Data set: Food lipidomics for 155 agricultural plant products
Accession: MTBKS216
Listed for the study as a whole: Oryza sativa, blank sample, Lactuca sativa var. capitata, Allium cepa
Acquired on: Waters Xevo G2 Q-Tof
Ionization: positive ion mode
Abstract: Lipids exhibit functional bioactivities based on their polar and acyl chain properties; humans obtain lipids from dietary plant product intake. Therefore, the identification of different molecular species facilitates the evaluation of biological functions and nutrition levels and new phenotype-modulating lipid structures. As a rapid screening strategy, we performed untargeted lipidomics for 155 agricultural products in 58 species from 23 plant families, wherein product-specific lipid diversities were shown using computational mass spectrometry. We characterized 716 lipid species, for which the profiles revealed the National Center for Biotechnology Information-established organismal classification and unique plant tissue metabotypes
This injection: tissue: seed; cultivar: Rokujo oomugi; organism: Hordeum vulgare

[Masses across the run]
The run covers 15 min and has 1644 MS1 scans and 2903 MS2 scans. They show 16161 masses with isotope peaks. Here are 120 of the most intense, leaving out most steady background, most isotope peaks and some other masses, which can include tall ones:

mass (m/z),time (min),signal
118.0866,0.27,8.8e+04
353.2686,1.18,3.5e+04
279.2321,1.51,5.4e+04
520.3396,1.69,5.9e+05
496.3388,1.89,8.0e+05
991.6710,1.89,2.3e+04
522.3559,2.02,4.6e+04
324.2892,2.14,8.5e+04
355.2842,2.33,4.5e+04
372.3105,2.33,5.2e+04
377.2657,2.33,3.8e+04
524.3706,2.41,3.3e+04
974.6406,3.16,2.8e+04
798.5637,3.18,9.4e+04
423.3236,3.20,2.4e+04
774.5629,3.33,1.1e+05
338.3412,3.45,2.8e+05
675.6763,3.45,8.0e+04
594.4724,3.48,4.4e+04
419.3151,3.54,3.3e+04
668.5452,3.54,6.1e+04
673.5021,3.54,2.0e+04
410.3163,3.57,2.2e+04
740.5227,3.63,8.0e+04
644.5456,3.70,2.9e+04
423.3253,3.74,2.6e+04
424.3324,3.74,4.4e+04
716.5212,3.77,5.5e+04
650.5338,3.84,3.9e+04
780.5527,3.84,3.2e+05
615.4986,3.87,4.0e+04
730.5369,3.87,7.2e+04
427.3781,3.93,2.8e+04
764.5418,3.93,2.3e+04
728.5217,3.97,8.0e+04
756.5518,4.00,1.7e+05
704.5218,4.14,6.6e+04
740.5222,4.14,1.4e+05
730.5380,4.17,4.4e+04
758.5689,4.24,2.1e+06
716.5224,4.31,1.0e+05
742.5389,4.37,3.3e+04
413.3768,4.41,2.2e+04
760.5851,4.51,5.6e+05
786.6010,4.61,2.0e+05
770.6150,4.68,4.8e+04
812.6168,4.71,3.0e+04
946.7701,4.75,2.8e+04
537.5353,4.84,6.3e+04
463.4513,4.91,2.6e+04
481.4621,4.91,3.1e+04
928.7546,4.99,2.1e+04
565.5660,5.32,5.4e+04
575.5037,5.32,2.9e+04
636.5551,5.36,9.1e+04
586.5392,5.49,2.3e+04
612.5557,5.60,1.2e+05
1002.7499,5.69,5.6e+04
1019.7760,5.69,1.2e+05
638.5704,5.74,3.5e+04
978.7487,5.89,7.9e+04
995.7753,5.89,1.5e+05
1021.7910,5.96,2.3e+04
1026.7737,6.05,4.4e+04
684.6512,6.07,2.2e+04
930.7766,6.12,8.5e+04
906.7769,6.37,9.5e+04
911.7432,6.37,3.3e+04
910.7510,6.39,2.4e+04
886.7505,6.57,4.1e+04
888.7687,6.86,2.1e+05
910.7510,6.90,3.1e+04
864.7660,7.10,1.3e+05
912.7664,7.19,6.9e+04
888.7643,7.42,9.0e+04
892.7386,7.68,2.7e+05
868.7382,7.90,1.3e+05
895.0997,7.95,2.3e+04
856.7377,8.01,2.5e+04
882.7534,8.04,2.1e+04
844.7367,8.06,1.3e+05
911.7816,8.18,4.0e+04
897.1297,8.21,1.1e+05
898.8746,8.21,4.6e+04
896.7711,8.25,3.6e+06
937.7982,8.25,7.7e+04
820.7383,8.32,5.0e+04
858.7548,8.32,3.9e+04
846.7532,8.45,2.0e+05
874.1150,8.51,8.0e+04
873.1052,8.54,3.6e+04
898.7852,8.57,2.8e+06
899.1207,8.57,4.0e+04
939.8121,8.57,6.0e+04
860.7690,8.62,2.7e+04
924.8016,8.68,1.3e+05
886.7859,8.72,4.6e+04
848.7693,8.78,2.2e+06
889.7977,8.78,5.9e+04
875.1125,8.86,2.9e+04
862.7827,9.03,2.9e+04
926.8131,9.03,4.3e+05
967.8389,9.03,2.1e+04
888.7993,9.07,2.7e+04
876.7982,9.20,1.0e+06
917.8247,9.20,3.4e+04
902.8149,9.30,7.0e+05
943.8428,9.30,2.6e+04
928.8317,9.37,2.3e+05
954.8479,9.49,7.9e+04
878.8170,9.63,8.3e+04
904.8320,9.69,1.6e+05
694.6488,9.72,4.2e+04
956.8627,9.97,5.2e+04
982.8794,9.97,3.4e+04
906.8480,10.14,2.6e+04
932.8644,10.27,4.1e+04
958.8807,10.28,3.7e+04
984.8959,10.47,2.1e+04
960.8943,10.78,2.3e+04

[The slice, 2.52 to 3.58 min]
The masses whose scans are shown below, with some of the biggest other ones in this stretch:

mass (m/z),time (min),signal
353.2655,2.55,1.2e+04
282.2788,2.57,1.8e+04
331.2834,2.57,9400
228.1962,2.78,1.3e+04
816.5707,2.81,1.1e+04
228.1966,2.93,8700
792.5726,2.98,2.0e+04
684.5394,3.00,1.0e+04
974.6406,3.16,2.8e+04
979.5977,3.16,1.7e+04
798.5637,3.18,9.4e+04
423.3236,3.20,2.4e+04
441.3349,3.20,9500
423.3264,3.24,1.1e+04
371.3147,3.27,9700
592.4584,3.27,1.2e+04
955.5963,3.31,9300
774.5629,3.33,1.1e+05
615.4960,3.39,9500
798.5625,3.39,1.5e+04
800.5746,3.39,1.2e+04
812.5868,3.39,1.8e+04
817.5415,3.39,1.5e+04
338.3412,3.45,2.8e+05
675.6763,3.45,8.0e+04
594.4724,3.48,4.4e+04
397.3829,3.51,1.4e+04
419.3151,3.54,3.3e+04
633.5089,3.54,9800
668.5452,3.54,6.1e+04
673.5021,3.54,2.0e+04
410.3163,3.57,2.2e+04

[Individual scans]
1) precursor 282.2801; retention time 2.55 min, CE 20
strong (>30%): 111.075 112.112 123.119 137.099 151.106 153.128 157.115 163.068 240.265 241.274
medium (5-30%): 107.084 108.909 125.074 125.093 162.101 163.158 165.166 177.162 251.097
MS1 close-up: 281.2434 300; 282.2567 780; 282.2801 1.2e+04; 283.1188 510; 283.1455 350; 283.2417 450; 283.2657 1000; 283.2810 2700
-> Ion formula probably C18H36NO+. This scan alone may not settle the call. Much of the strong signal is not assigned to this ion.

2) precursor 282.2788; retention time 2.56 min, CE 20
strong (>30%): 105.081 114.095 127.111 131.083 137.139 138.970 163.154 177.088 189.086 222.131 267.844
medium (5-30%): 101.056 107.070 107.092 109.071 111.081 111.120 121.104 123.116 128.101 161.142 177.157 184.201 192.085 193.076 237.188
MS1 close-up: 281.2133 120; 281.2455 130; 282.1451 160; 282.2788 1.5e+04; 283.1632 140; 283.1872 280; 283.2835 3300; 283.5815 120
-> Ion formula probably C18H36NO+. Much of the strong signal is not assigned to this ion.

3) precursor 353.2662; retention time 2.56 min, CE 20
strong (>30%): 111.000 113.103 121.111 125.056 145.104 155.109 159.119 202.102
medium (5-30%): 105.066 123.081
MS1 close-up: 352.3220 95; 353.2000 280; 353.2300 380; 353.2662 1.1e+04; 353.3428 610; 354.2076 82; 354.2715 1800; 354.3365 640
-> Ion formula probably C19H38NaO4+. Another ion of the same compound would help confirm this. Much of the strong signal is not assigned to this ion.

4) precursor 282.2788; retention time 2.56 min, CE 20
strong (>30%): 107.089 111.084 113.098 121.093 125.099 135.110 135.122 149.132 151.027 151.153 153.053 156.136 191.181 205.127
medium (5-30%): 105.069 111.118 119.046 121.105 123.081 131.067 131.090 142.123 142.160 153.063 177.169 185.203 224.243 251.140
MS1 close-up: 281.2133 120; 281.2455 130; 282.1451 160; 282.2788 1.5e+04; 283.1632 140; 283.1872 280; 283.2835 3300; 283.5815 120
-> Ion formula probably C18H36NO+. Much of the strong signal is not assigned to this ion.

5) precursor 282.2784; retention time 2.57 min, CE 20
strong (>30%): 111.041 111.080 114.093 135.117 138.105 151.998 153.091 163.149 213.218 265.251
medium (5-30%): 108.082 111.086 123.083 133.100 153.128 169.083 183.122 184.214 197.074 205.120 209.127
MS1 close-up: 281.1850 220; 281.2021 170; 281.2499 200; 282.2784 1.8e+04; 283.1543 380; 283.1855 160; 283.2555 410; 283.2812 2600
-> Ion formula probably C18H36NO+. Much of the strong signal is not assigned to this ion.

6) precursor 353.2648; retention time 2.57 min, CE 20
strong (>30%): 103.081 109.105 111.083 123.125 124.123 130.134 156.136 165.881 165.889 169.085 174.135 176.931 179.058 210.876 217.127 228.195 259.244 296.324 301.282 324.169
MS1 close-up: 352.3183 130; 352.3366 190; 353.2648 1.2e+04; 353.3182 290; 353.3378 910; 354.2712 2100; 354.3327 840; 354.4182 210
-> Ion formula probably C19H38NaO4+. Another ion of the same compound would help confirm this. Much of the strong signal is not assigned to this ion.

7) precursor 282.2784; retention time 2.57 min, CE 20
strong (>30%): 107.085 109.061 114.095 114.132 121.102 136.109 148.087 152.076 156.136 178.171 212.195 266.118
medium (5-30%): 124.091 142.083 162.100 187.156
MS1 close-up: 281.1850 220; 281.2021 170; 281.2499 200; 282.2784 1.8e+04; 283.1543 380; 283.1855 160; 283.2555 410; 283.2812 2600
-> Ion formula probably C18H36NO+. This scan alone may not settle the call. Much of the strong signal is not assigned to this ion.

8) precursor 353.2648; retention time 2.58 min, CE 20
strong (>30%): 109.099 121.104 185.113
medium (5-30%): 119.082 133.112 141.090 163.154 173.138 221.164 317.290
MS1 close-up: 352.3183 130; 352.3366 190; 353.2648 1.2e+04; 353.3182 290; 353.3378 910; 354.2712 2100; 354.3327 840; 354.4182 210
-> Ion formula C19H38NaO4+; adduct and structure open. Another ion of the same compound would help confirm this. Much of the strong signal is not assigned to this ion.

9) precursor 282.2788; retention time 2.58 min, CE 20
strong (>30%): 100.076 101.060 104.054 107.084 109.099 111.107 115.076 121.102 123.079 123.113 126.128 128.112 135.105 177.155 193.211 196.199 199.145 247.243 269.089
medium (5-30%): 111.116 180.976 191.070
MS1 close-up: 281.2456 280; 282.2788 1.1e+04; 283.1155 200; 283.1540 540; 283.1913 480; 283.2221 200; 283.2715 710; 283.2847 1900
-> Ion formula probably C18H36NO+. Much of the strong signal is not assigned to this ion.

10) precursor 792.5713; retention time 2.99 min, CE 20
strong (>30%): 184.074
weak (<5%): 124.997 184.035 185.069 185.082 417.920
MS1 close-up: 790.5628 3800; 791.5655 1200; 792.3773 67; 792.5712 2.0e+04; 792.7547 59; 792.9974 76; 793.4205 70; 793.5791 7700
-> Ion C42H83NO10P+, likely [M+H]+ of C42H82NO10P; structure open. Confidence 0.81. Likely class: Glycerophospholipids.
Peak assignments:
184.074 C5H15NO4P+

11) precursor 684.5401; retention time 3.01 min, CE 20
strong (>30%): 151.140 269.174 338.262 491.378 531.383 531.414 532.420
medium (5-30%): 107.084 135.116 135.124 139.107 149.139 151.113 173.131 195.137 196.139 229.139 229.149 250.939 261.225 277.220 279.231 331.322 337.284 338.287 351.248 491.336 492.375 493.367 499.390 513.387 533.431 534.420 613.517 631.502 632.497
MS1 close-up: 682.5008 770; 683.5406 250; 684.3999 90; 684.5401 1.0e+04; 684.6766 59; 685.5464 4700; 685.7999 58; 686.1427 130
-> Small ions: 151.113 C10H15O+, 149.139 C5H17N4O+.

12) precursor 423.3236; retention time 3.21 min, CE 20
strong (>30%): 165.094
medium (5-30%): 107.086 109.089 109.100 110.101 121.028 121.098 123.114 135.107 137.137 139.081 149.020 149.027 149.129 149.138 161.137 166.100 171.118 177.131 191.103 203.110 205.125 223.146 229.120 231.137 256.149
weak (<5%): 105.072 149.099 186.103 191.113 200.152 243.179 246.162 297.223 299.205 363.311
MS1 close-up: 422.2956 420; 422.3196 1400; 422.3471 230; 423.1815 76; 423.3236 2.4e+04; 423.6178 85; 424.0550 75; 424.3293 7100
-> Ion formula probably C29H43O2+. This scan alone may not settle the call. Much of the strong signal is not assigned to this ion.

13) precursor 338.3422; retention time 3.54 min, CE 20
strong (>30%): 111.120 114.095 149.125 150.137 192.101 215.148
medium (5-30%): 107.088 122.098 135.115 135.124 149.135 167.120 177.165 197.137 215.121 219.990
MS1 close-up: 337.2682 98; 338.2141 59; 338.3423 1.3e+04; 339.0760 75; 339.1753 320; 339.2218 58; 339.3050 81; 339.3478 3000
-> Ion formula probably C22H44NO+. This scan alone may not settle the call. Much of the strong signal is not assigned to this ion.

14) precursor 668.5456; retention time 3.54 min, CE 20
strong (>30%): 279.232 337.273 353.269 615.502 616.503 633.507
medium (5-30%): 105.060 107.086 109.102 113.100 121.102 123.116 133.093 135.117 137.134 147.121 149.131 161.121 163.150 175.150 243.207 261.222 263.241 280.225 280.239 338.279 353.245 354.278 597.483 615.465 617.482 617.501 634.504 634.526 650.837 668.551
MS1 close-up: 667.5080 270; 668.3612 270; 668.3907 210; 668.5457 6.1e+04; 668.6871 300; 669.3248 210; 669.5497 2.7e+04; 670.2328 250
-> Ion formula probably C39H74NO7+.
Peak assignments:
668.551 C39H74NO7+ (precursor)
634.504 C38H68NO6+
633.507 C39H69O6+
615.502 C39H67O5+
597.483 C39H65O4+
354.278 C24H36NO+
353.269 C21H37O4+
353.245 C24H33O2+
337.273 C21H37O3+
280.225 C17H30NO2+
279.232 C18H31O2+
261.222 C18H29O+
163.150 C12H19+
149.131 C11H17+
135.117 C10H15+
123.116 C9H15+
121.102 C9H13+
109.102 C8H13+
107.086 C8H11+

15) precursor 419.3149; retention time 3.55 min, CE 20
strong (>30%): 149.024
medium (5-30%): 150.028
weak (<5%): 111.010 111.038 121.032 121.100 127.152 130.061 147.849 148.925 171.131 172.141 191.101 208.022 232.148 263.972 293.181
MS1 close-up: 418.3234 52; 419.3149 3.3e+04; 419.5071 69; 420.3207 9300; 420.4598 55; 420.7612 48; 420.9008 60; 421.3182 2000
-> Ion C26H43O4+, likely [M+H]+ of C26H42O4; structure open. Confidence 0.91. Likely class: Benzene and substituted derivatives. This scan alone may not settle the call.
Peak assignments:
149.024 C8H5O3+

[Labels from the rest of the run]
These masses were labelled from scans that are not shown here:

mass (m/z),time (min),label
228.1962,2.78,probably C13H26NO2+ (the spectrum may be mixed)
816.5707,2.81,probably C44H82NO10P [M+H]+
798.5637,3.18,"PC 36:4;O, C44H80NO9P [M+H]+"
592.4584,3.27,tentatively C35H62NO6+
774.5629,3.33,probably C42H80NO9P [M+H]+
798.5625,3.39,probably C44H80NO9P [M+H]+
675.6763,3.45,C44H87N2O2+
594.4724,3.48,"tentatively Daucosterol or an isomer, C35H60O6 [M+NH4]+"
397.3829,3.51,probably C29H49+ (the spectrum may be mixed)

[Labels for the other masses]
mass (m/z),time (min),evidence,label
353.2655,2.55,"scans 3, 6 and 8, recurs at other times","tentatively C19H38NaO4+ (the spectrum may be mixed) (perhaps background, or a peak's tail)"
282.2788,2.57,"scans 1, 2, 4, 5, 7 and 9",tentatively C18H36NO+ (the spectrum may be mixed)
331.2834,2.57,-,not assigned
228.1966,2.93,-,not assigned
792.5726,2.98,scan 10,probably C42H82NO10P [M+H]+
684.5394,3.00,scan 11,not assigned
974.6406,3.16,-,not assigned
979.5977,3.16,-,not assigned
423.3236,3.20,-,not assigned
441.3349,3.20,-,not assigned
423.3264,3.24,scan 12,tentatively C29H43O2+ (the spectrum may be mixed)
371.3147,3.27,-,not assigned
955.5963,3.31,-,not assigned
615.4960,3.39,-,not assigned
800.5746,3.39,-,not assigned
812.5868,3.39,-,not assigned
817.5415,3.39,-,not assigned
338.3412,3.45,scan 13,tentatively C22H44NO+ (the spectrum may be mixed)
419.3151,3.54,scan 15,probably C26H42O4 [M+H]+
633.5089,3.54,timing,probably [M+H-H2O]+ of the molecule that gives 668.5452 (tentatively C39H70O7)
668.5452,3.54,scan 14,"tentatively C39H74NO7+, which with 673.5021 and 633.5089 fits [M+NH4]+ of C39H70O7"
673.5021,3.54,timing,probably [M+Na]+ of the molecule that gives 668.5452 (tentatively C39H70O7)
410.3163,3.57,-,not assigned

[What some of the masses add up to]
- At 3.54 min, 3 masses probably come from one molecule, C39H70O7: 668.5452 [M+NH4]+, 673.5021 [M+Na]+ and 633.5089 [M+H-H2O]+.